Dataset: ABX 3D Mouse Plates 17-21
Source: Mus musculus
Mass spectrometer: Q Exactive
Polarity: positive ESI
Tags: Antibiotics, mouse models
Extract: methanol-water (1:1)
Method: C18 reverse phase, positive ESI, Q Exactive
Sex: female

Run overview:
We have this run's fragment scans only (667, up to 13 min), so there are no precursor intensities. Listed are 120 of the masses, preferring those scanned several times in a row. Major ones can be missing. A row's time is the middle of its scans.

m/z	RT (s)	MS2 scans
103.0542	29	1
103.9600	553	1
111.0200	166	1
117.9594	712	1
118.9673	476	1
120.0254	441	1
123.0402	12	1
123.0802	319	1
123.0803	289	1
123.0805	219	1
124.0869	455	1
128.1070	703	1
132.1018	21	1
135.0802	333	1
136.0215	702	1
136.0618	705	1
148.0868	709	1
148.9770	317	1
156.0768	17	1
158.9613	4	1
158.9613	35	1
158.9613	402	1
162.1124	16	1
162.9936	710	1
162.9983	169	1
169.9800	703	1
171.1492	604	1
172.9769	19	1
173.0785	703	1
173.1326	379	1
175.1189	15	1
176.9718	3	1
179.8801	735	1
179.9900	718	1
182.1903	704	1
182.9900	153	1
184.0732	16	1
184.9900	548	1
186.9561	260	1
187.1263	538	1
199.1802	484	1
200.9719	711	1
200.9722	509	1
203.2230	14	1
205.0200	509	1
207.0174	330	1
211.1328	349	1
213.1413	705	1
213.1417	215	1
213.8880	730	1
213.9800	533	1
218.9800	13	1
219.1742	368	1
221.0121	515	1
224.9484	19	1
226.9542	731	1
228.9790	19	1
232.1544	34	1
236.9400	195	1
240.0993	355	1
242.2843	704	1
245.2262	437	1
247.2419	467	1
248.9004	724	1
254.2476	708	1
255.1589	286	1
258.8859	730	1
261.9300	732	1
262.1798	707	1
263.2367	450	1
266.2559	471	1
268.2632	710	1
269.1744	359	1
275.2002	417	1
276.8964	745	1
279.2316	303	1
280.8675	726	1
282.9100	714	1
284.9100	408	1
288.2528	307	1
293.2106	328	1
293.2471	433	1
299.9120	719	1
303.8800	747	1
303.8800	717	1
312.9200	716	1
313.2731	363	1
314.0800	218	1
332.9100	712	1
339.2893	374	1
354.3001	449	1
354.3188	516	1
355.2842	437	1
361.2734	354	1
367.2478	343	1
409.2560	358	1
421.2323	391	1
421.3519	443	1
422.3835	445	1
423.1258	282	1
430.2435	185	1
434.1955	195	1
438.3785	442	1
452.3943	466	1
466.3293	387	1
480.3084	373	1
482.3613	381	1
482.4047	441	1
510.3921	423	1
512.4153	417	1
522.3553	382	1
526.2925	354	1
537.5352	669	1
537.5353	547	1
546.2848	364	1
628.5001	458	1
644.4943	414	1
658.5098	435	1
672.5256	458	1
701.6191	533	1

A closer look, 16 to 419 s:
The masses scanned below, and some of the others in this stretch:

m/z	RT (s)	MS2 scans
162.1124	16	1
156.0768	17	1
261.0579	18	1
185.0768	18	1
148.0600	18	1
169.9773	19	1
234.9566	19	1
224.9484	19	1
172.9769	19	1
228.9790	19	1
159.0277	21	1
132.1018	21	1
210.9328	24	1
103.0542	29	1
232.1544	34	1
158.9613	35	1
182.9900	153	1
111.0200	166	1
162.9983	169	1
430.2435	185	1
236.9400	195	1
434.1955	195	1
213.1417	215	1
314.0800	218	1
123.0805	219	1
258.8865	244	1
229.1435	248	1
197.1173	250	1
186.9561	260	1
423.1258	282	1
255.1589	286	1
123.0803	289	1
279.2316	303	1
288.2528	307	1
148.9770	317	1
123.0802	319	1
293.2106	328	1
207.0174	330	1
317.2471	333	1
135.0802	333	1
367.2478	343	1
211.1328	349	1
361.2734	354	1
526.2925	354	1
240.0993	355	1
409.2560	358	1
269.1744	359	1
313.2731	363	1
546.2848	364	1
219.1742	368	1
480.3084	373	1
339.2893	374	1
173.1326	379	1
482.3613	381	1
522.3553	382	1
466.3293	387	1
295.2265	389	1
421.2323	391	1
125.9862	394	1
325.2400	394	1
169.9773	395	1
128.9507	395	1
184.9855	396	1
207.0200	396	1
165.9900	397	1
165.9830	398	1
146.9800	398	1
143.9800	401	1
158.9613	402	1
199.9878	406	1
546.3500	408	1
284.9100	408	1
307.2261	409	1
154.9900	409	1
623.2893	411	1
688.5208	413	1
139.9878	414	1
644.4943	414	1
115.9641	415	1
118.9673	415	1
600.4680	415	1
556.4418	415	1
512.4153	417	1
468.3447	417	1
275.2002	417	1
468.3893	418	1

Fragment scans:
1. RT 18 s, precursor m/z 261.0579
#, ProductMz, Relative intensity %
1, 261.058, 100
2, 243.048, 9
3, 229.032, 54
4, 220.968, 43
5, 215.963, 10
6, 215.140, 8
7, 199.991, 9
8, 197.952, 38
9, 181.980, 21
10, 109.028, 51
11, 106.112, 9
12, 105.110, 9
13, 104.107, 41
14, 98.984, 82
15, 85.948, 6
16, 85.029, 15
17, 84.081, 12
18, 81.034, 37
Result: Losses from the precursor: H2O to 243.048, CH4O to 229.032. Formula: undetermined. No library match.

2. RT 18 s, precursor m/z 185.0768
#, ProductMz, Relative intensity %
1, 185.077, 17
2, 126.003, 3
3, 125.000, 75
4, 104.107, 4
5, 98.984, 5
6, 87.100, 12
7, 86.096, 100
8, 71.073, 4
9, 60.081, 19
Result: C5H15NO4P, seen as [M]+; assigned to Phosphocholine, C[N+](C)(C)CCOP(=O)([O-])O. The selected precursor is its M+1 isotope peak. (p = 0.90)

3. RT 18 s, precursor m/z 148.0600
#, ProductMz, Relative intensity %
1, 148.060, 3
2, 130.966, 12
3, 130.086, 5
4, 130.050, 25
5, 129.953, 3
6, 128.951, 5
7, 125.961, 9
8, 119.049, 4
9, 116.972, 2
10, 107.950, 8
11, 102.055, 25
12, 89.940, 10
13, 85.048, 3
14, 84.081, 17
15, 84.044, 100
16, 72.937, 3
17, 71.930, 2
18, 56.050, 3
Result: [M+H]+ of C5H9NO4, probably glutamic acid, NC(CCC(=O)O)C(=O)O. This scan alone may not settle the call. (p = 0.87).
Peaks:
  148.060 = C5H10NO4+ precursor
  130.050 = C5H8NO3+
  102.055 = C4H8NO2+
  84.044 = C4H6NO+
Candidates for C5H9NO4 [M+H]+, with the chance of each:
  glutamic acid, NC(CCC(=O)O)C(=O)O: 87%
  none of these: 13%

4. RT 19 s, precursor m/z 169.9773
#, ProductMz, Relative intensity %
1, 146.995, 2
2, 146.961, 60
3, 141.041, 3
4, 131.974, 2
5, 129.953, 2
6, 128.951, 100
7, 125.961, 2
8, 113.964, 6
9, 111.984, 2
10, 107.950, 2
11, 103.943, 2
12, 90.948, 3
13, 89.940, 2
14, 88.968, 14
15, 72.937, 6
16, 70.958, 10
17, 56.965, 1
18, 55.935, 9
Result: Reads as inorganic or metal-containing ion. (p = 0.80)

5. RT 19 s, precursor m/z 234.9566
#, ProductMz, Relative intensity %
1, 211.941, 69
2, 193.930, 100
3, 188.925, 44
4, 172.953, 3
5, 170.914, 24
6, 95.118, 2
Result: Reads as inorganic or metal-containing ion. (p = 0.80)

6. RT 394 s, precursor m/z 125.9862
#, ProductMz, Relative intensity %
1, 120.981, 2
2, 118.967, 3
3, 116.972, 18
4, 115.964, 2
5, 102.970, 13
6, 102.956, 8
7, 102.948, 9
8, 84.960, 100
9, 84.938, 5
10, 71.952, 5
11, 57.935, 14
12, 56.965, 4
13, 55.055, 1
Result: Reads as inorganic or metal-containing ion. (p = 0.80)

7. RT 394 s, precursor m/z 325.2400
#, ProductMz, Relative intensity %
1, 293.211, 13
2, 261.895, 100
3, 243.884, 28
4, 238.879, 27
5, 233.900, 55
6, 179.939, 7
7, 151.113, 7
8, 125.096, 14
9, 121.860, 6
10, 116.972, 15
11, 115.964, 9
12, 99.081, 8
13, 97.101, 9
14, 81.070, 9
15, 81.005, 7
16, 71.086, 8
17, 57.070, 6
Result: Formula: undetermined. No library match.

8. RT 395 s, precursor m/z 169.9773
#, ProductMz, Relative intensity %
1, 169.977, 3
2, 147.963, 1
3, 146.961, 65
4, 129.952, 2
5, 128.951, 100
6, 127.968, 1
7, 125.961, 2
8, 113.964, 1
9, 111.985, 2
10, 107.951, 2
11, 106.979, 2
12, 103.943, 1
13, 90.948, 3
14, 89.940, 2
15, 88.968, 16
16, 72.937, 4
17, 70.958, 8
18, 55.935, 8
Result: Reads as inorganic or metal-containing ion. (p = 0.80)

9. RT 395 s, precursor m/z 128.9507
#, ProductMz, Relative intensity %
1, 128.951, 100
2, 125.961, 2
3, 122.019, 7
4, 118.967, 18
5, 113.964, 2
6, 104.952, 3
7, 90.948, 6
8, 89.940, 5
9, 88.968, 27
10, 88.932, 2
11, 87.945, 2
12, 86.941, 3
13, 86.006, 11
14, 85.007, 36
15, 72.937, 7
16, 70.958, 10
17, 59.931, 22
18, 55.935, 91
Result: Reads as inorganic or metal-containing ion. (p = 0.80)

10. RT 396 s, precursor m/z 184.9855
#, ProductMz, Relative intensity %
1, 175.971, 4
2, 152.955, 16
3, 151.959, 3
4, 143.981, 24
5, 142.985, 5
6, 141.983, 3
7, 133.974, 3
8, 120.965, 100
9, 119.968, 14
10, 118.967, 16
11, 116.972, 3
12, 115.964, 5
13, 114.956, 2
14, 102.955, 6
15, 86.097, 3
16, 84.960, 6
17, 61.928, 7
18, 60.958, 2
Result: Reads as inorganic or metal-containing ion. (p = 0.80)

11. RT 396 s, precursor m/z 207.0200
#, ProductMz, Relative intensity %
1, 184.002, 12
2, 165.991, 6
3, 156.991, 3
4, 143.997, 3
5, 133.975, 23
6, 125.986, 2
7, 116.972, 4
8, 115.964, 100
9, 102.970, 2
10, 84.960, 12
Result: Reads as inorganic or metal-containing ion. (p = 0.80)

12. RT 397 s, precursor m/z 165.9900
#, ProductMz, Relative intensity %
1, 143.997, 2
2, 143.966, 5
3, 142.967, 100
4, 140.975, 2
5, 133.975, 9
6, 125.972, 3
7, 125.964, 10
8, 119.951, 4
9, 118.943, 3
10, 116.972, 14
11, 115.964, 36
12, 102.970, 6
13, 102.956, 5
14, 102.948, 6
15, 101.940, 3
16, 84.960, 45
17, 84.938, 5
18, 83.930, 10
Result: Reads as inorganic or metal-containing ion. (p = 0.80)

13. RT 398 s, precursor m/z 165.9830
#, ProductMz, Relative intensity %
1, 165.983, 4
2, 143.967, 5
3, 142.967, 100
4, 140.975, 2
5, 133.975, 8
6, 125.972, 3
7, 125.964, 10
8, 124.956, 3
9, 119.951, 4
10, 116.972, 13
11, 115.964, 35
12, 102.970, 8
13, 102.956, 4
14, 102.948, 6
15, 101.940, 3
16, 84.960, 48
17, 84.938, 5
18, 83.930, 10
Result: Reads as inorganic or metal-containing ion. (p = 0.80)

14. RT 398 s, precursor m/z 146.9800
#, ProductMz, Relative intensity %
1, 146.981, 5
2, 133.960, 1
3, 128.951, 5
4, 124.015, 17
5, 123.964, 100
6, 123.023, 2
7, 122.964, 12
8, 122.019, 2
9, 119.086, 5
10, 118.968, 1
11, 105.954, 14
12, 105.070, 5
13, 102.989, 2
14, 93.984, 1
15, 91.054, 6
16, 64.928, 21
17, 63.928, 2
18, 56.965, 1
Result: Reads as inorganic or metal-containing ion. (p = 0.80)

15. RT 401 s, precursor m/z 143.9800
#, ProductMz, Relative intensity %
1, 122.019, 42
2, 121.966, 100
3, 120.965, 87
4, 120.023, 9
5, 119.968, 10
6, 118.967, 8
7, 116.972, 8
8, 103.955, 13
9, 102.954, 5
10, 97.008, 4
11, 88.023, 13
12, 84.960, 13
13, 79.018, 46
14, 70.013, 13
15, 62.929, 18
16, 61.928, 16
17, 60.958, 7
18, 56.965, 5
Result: Reads as inorganic or metal-containing ion. (p = 0.80)

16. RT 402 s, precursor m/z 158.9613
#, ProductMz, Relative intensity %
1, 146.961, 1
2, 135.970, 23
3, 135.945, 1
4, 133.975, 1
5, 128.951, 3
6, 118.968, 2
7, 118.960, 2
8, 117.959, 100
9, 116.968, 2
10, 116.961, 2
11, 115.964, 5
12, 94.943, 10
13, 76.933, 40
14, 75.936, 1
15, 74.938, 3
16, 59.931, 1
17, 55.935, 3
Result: Reads as salt cluster ion. (p = 0.80)

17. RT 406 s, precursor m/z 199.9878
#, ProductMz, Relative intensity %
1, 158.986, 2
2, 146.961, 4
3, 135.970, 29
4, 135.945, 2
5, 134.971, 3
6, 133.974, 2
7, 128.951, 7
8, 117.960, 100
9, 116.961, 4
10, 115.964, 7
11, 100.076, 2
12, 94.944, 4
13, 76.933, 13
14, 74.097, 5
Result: Reads as inorganic or metal-containing ion. (p = 0.80)

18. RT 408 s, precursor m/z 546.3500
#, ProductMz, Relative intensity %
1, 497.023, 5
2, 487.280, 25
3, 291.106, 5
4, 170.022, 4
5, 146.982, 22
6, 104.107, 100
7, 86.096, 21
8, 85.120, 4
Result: Tentatively the lipid LPC 18:0 (C26H54NO7P, [M+Na]+). (p = 0.61).
Peaks:
  487.280 = C23H45NaO7P+
  146.982 = C2H5NaO4P+
  104.107 = C5H14NO+
  86.096 = C5H12N+

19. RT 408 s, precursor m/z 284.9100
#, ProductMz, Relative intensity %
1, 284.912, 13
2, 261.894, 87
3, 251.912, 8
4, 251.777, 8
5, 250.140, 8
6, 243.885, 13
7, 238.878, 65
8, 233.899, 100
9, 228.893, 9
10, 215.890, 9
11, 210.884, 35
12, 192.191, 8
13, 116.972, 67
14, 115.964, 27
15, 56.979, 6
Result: Reads as inorganic or metal-containing ion. (p = 0.80)

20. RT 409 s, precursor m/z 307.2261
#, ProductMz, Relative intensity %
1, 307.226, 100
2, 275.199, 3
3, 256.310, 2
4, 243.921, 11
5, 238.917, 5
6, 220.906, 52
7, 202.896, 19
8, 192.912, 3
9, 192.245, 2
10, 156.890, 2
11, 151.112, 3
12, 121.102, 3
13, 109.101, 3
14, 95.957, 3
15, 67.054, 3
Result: Tentative composition C19H31O3+. This scan alone may not settle the call.

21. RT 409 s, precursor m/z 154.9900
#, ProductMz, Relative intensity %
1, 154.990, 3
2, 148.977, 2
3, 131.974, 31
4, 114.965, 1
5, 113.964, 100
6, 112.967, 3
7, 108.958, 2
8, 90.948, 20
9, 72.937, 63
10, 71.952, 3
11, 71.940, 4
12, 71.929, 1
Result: Reads as inorganic or metal-containing ion. (p = 0.80)

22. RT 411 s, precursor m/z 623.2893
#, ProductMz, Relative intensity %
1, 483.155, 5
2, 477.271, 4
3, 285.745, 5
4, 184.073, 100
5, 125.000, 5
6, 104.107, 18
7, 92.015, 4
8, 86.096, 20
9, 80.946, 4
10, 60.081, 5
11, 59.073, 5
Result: Formula: undetermined. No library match.

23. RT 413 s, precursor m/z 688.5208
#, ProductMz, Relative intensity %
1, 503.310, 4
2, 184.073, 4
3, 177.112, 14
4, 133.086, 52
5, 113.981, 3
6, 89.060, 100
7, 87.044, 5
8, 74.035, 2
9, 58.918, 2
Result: C34H74NO12+; most likely C34H70O12 as [M+NH4]+. No structure assigned. (p = 0.88). Class: Organooxygen compounds.
Peaks:
  177.112 = C8H17O4+
  133.086 = C6H13O3+
  89.060 = C4H9O2+
  87.044 = C4H7O2+
Candidates for C34H70O12 [M+NH4]+, with the chance of each:
  CCCCCCCCCCCCOCCOCCOCCOCCOCCOCCOCCOCCOCCOCCOCCO: 36%
  CCCCCCCCCCC(C)OCCOCCOCCOCCOCCOCCOCCOCCOCCOCCOCCO (in silico): 4%
  none of these: 60%

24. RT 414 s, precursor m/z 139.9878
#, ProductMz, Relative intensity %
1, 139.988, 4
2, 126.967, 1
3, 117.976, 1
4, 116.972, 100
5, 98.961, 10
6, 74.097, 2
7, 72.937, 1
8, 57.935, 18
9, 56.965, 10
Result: Reads as inorganic or metal-containing ion. (p = 0.80)

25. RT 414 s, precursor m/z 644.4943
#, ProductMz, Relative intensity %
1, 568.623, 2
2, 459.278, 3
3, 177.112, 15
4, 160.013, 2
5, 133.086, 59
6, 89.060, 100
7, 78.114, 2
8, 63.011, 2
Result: C32H70NO11+; most likely C32H66O11 as [M+NH4]+. No structure assigned. (p = 0.88).
Peaks:
  177.112 = C8H17O4+
  133.086 = C6H13O3+
  89.060 = C4H9O2+
Candidates for C32H66O11 [M+NH4]+, with the chance of each:
  CCCCCCCCCCCCOCCOCCOCCOCCOCCOCCOCCOCCOCCOCCO: 37%
  CC(C)CC(C)CC(CC(C)C)OCCOCCOCCOCCOCCOCCOCCOCCOCCOCCO: 6%
  CCCCCCCCCCC(C)OCCOCCOCCOCCOCCOCCOCCOCCOCCOCCO (in silico): 4%
  none of these: 53%

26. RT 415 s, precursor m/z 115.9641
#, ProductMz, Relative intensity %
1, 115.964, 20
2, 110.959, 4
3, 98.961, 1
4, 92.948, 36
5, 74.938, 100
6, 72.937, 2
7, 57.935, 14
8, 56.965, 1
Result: Reads as inorganic or metal-containing ion. (p = 0.80)

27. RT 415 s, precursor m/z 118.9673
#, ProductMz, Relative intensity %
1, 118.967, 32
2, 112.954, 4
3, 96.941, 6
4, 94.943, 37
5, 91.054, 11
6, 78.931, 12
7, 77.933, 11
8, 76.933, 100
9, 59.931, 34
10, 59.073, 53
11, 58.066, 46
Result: Reads as inorganic or metal-containing ion. (p = 0.80)

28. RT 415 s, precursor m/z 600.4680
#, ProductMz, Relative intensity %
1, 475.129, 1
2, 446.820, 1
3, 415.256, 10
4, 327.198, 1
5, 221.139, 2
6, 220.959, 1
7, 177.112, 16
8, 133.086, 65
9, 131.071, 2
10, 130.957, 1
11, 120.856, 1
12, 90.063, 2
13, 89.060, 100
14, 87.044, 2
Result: [M+NH4]+ of C30H62O10; probably Polidocanol, CCCCCCCCCCCCOCCOCCOCCOCCOCCOCCOCCOCCOCCO or a near isomer. (p = 0.86).
Peaks:
  177.112 = C8H17O4+
  133.086 = C6H13O3+
  89.060 = C4H9O2+

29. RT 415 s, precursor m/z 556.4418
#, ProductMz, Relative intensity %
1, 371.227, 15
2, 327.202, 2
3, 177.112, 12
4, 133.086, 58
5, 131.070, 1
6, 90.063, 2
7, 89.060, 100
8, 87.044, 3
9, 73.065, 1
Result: [M+NH4]+ of C28H58O9; probably Octaethylene glycol monododecyl ether, CCCCCCCCCCCCOCCOCCOCCOCCOCCOCCOCCOCCO or a near isomer. (p = 0.75).
Peaks:
  371.227 = C16H35O9+
  177.112 = C8H17O4+
  133.086 = C6H13O3+
  89.060 = C4H9O2+

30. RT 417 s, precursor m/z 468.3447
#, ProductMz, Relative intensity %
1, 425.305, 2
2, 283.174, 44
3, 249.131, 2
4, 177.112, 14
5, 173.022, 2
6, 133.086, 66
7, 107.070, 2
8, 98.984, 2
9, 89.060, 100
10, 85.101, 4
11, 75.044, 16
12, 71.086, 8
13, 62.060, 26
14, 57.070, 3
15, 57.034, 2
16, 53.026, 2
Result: Tentatively the lipid LPE O-18:0 (C23H50NO6P, [M+H]+). (p = 0.58).
Peaks:
  85.101 = C6H13+
  75.044 = C3H7O2+
  71.086 = C5H11+
  62.060 = C2H8NO+

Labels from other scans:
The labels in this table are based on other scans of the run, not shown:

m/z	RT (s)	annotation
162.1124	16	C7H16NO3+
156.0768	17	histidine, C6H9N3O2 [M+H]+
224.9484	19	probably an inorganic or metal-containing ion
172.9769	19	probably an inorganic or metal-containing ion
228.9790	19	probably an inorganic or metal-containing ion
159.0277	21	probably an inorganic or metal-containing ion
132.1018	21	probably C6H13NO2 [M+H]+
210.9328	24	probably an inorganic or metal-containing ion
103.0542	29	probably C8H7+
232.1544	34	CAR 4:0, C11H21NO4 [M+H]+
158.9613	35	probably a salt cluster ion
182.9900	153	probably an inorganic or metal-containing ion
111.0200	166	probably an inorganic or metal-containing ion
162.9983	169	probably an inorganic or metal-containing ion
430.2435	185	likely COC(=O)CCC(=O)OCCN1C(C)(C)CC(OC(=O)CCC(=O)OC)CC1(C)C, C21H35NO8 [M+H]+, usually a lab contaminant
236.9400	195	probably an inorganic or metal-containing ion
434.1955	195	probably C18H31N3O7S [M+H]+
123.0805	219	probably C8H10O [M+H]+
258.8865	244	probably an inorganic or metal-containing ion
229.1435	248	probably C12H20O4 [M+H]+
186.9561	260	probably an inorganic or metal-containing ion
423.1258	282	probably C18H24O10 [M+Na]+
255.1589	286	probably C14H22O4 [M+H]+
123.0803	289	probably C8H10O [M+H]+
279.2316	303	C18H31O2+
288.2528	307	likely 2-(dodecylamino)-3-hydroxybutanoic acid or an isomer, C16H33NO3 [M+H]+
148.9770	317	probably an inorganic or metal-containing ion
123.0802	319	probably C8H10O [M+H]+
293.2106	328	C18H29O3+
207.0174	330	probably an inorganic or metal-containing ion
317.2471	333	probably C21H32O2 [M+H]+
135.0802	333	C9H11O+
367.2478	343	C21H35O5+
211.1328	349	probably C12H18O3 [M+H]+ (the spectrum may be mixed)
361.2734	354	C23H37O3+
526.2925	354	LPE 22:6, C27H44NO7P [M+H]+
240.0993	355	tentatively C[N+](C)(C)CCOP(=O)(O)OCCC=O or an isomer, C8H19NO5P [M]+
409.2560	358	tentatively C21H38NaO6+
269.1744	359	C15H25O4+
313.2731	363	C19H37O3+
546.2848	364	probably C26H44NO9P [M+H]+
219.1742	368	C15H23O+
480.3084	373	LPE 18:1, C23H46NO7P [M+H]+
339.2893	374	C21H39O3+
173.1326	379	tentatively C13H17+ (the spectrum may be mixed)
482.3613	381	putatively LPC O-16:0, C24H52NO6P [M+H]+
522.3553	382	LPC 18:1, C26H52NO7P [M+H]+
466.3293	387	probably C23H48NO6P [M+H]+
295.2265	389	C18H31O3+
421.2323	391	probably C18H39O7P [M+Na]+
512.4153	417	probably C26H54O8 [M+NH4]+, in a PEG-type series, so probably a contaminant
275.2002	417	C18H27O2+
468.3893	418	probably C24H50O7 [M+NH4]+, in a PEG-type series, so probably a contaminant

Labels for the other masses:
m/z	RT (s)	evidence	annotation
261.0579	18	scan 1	not assigned
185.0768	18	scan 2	perhaps an isotope peak of C5H15NO4P+
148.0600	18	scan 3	likely glutamic acid, C5H9NO4 [M+H]+
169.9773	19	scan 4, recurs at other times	probably an inorganic or metal-containing ion (perhaps background, or a peak's tail)
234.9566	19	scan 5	probably an inorganic or metal-containing ion
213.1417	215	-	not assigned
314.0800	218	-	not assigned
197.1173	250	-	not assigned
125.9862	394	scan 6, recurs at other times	probably an inorganic or metal-containing ion (perhaps background, or a peak's tail)
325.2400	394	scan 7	not assigned
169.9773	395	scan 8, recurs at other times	probably an inorganic or metal-containing ion (perhaps background, or a peak's tail)
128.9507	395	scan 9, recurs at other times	probably an inorganic or metal-containing ion (perhaps background, or a peak's tail)
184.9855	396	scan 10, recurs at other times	probably an inorganic or metal-containing ion (perhaps background, or a peak's tail)
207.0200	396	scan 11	probably an inorganic or metal-containing ion
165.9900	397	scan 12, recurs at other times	probably an inorganic or metal-containing ion (perhaps background, or a peak's tail)
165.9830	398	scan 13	probably an inorganic or metal-containing ion
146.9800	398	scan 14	probably an inorganic or metal-containing ion
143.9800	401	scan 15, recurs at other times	probably an inorganic or metal-containing ion (perhaps background, or a peak's tail)
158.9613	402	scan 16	probably a salt cluster ion
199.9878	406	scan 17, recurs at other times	probably an inorganic or metal-containing ion (perhaps background, or a peak's tail)
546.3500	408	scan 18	tentatively LPC 18:0, C26H54NO7P [M+Na]+
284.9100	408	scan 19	probably an inorganic or metal-containing ion
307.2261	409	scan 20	tentatively C19H31O3+
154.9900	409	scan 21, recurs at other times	probably an inorganic or metal-containing ion (perhaps background, or a peak's tail)
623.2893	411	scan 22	not assigned
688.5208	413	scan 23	probably C34H70O12 [M+NH4]+, in a PEG-type series, so probably a contaminant
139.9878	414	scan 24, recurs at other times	probably an inorganic or metal-containing ion (perhaps background, or a peak's tail)
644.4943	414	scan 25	probably C32H66O11 [M+NH4]+, in a PEG-type series, so probably a contaminant
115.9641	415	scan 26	probably an inorganic or metal-containing ion
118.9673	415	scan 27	probably an inorganic or metal-containing ion
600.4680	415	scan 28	likely Polidocanol or an isomer, C30H62O10 [M+NH4]+, usually a lab contaminant
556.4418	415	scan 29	likely Octaethylene glycol monododecyl ether or an isomer, C28H58O9 [M+NH4]+, usually a lab contaminant
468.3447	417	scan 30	tentatively LPE O-18:0, C23H50NO6P [M+H]+